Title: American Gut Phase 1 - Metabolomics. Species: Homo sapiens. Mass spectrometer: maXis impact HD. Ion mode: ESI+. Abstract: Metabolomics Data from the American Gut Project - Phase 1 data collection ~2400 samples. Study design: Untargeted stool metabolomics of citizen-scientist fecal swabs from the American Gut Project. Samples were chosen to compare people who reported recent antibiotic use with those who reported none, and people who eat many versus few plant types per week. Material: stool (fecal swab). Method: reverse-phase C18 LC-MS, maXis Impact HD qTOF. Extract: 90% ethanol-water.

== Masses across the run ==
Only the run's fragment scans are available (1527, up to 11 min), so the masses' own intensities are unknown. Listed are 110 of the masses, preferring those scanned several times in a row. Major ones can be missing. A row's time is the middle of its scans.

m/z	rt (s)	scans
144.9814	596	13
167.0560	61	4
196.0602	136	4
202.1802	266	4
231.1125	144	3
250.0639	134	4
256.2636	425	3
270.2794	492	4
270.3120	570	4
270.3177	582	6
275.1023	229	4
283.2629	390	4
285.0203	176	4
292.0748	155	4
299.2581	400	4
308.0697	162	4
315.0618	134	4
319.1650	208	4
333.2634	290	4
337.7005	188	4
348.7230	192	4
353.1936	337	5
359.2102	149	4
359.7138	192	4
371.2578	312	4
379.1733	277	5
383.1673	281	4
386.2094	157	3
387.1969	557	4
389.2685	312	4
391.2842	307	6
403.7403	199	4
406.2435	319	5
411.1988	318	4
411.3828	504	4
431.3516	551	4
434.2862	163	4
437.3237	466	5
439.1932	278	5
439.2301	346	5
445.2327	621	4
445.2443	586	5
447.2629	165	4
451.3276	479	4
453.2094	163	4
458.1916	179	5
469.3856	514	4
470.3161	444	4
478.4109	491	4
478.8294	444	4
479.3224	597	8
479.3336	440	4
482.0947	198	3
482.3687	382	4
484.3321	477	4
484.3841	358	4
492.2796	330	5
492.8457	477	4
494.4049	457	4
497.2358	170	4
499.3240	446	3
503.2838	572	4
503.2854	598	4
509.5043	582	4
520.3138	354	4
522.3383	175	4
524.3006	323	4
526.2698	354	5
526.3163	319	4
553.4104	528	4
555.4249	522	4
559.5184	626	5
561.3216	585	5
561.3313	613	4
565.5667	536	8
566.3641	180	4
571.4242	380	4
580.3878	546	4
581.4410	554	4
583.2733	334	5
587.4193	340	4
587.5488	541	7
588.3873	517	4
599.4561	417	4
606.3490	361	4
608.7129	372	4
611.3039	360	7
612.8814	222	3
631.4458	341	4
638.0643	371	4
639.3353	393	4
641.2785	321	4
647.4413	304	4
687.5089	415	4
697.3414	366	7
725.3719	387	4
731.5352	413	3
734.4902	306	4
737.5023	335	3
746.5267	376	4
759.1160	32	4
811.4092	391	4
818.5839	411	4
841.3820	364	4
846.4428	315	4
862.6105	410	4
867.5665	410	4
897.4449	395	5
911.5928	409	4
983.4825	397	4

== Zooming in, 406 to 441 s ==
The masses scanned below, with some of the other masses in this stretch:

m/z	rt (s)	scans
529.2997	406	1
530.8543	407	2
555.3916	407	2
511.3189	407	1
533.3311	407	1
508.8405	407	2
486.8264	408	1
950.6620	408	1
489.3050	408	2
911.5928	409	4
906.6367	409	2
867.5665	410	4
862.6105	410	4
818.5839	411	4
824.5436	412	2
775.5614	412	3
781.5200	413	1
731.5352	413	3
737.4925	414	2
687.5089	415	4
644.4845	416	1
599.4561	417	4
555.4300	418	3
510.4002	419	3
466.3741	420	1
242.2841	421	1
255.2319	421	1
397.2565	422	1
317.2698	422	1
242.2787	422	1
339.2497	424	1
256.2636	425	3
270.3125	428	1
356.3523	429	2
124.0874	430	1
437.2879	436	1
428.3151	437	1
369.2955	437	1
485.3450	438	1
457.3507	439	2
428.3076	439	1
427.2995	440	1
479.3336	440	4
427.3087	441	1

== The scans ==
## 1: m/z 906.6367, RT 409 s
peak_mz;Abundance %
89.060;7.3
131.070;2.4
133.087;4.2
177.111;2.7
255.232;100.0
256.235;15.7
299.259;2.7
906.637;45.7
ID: Peaks explained: 255.232 C16H31O2+, 89.060 C4H9O2+. Likely CCCCCCCCCCCCCC(=O)OCCOCCOCCOCCOCCOCCOCCOCCOCCOCCOCCOCCOCCOCCOCCO or a close isomer (C44H88O17, [M+NH4]+). Likely class: Fatty Acyls.

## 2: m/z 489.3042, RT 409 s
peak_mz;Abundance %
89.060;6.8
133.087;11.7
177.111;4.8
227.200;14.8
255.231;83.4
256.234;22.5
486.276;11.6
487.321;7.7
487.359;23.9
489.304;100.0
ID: Best ion formula, uncertain: C25H45O9+. This spectrum alone may not be enough to confirm it.

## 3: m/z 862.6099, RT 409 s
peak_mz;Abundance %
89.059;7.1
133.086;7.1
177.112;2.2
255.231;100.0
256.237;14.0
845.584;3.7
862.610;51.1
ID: Fragments: 255.231 C16H31O2+, 133.086 C6H13O3+. Likely CCCCCCCCCCCCCC(=O)OCCOCCOCCOCCOCCOCCOCCOCCOCCOCCOCCOCCOCCOCCO or a close isomer (C42H84O16, [M+NH4]+).

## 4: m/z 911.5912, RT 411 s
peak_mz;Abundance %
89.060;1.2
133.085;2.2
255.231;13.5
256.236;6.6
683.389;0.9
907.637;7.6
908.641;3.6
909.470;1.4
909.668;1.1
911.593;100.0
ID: Elutes with scan 1, and the two masses fit one molecule, C44H88O17, as [M+NH4]+ there and [M+Na]+ here. Fragments: 255.231 C16H31O2+, 133.085 C6H13O3+, 89.060 C4H9O2+. Likely CCCCCCCCCCCCCC(=O)OCCOCCOCCOCCOCCOCCOCCOCCOCCOCCOCCOCCOCCOCCOCCO or a close isomer (C44H88O17, [M+Na]+).

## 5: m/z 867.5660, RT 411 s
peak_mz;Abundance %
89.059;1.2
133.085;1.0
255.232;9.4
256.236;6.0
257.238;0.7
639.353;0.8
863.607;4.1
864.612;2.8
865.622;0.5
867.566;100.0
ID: Elutes with scan 3, and together they fit one molecule, C42H84O16, as [M+NH4]+ there and [M+Na]+ here. The ion is then C42H84NaO16+.

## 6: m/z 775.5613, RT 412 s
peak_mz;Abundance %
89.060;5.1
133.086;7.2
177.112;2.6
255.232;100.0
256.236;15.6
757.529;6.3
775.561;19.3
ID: Best ion formula, uncertain: C39H81O14+. What was isolated is the M+2 isotope of that ion.

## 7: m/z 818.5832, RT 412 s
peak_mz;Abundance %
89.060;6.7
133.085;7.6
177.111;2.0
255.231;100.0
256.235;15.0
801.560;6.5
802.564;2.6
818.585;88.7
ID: Likely CCCCCCCCCCCCCC(=O)OCCOCCOCCOCCOCCOCCOCCOCCOCCOCCOCCOCCOCCO or a close isomer (C40H80O15, [M+NH4]+).

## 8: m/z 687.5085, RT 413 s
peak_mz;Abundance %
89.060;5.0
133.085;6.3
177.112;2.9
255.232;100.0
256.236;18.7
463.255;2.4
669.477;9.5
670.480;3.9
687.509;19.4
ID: C35H73O12+; most likely C35H72O12 as [M+H]+. No structure assigned. What was isolated is the M+2 isotope of that ion.

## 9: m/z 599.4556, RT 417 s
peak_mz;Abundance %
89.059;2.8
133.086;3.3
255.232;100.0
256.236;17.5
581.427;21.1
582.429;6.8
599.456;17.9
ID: Best ion formula, uncertain: C31H65O10+. What was isolated is the M+2 isotope of that ion.

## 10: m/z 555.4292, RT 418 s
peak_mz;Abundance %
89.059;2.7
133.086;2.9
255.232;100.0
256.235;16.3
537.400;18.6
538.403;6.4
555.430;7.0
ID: C29H61O9+; most likely C29H60O9 as [M+H]+. No structure assigned. What was isolated is the M+2 isotope of that ion.

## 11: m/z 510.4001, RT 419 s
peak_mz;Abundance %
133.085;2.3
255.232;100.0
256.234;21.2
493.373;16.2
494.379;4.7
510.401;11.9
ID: Mass differences fit NH3 to 493.373. Peaks explained: 493.373 C26H53O8+, 255.232 C16H31O2+. [M+NH4]+ of C26H52O8; a weak lead is CCCCCCCCCCCCCC(=O)OCCOCCOCCOCCOCCOCCO or something close to it. Likely class: Fatty Acyls.

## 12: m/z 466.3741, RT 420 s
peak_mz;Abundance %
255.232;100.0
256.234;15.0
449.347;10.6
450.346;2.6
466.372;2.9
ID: Mass differences fit NH3 to 449.347. Fragment formulas: 449.347 C24H49O7+, 255.232 C16H31O2+. [M+NH4]+ of C24H48O7; a weak lead is CCCCCCCCCCCCCC(=O)OCCOCCOCCOCCOCCO or something close to it.

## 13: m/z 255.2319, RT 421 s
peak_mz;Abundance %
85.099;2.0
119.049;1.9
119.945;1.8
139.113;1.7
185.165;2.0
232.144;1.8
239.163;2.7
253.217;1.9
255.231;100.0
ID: Best ion formula, uncertain: C16H31O2+. A better scan would help confirm this.

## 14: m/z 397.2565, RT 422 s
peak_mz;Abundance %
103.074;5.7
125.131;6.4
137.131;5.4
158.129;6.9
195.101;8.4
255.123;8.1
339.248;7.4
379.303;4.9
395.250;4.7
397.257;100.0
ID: Best ion formula, uncertain: C25H34NO3+. What was isolated is the M+1 isotope of that ion.

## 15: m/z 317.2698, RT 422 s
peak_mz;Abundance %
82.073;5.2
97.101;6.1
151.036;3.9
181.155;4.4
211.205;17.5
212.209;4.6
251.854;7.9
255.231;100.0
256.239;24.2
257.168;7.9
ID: Fragments: 255.231 C16H31O2+, 211.205 C14H27O+, 97.101 C7H13+. [M+H]+ of C18H36O4; a weak lead is 2-(2-hydroxyethoxy)ethyl tetradecanoate, CCCCCCCCCCCCCC(=O)OCCOCCO or something close to it.

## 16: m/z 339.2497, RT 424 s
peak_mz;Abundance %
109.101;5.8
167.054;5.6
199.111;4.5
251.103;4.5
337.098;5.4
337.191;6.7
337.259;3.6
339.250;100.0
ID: Appears at about the same time as scan 15, and the two masses fit one molecule, C18H36O4, as [M+H]+ there and [M+Na]+ here. The ion is then C18H36NaO4+.

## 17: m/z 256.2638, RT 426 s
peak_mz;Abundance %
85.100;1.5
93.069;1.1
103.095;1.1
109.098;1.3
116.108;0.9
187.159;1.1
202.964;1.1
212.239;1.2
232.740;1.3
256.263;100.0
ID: C16H34NO+; most likely C16H33NO as [M+H]+. No structure assigned.

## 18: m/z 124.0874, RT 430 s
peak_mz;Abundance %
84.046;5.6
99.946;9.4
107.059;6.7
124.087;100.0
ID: Best ion formula, uncertain: C6H10N3+. A better scan would help confirm this.

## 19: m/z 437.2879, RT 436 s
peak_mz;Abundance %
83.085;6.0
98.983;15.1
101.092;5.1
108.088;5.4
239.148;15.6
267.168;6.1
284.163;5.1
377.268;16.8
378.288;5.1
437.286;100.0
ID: Best ion formula, uncertain: C25H41O6+. A better scan would help confirm this.

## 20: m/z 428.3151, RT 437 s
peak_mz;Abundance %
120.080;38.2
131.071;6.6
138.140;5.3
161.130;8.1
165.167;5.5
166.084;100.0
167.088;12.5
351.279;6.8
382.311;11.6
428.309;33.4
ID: Composition C27H42NO3+; not identified further. A better scan would help confirm this.

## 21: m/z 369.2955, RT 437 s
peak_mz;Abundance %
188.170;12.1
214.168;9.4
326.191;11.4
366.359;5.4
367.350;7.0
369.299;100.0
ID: Best ion formula, uncertain: C20H42NaO4+. Another ion of the same compound would help confirm this.

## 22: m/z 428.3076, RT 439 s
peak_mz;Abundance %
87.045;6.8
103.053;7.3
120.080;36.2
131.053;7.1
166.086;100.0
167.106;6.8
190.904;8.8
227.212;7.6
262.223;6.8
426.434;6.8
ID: Fragments with one fitting formula: 120.080 C8H10N+, 103.053 C8H7+, 87.045 C4H7O2+. Commonly read as 120.080 (phenylalanine immonium), though other structures fit. Formula: undetermined. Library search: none.

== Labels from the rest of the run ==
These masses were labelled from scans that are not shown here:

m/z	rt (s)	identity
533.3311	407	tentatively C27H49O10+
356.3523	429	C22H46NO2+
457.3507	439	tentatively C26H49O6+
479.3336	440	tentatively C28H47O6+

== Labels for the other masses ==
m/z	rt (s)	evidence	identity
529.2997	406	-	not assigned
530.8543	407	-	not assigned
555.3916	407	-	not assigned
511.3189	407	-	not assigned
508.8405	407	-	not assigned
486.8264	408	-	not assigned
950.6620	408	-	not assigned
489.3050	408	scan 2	tentatively C25H45O9+
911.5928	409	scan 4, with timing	probably [M+Na]+ of the molecule that gives 906.6367 (C44H88O17), usually a lab contaminant
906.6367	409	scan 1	likely CCCCCCCCCCCCCC(=O)OCCOCCOCCOCCOCCOCCOCCOCCOCCOCCOCCOCCOCCOCCOCCO or an isomer, C44H88O17 [M+NH4]+, usually a lab contaminant
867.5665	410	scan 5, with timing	probably [M+Na]+ of the molecule that gives 862.6105 (C42H84O16), usually a lab contaminant
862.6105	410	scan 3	likely CCCCCCCCCCCCCC(=O)OCCOCCOCCOCCOCCOCCOCCOCCOCCOCCOCCOCCOCCOCCO or an isomer, C42H84O16 [M+NH4]+, usually a lab contaminant
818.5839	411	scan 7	likely CCCCCCCCCCCCCC(=O)OCCOCCOCCOCCOCCOCCOCCOCCOCCOCCOCCOCCOCCO or an isomer, C40H80O15 [M+NH4]+, usually a lab contaminant
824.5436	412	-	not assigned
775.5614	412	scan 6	perhaps an isotope peak of C39H81O14+
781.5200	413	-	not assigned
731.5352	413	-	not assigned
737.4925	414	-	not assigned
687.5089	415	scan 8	perhaps an isotope peak of C35H73O12+
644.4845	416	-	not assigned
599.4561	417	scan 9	perhaps an isotope peak of C31H65O10+
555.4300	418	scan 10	perhaps an isotope peak of C29H61O9+
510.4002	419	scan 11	tentatively CCCCCCCCCCCCCC(=O)OCCOCCOCCOCCOCCOCCO or an isomer, C26H52O8 [M+NH4]+, usually a lab contaminant
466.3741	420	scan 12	tentatively CCCCCCCCCCCCCC(=O)OCCOCCOCCOCCOCCO or an isomer, C24H48O7 [M+NH4]+, usually a lab contaminant
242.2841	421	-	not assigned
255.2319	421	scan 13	tentatively C16H31O2+
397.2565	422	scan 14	perhaps an isotope peak of C25H34NO3+
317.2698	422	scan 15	tentatively 2-(2-hydroxyethoxy)ethyl tetradecanoate or an isomer, C18H36O4 [M+H]+, usually a lab contaminant
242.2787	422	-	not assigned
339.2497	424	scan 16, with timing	probably [M+Na]+ of the molecule that gives 317.2698 (tentatively 2-(2-hydroxyethoxy)ethyl tetradecanoate or an isomer), usually a lab contaminant
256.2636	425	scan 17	probably C16H33NO [M+H]+
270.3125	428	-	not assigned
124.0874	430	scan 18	tentatively C6H10N3+
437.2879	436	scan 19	tentatively C25H41O6+
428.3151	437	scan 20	probably C27H42NO3+
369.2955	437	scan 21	tentatively C20H42NaO4+
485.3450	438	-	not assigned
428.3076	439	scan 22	not assigned
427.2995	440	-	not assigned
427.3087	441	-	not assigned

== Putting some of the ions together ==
- At 409 s, 2 masses probably come from one molecule, likely CCCCCCCCCCCCCC(=O)OCCOCCOCCOCCOCCOCCOCCOCCOCCOCCOCCOCCOCCOCCOCCO or an isomer (C44H88O17), usually a lab contaminant: 906.6367 [M+NH4]+ and 911.5928 [M+Na]+.
- At 410 s, 2 masses probably come from one molecule, likely CCCCCCCCCCCCCC(=O)OCCOCCOCCOCCOCCOCCOCCOCCOCCOCCOCCOCCOCCOCCO or an isomer (C42H84O16), usually a lab contaminant: 862.6105 [M+NH4]+ and 867.5665 [M+Na]+.
- At 422 s, 2 masses probably come from one molecule, tentatively 2-(2-hydroxyethoxy)ethyl tetradecanoate or an isomer (C18H36O4), usually a lab contaminant: 317.2698 [M+H]+ and 339.2497 [M+Na]+.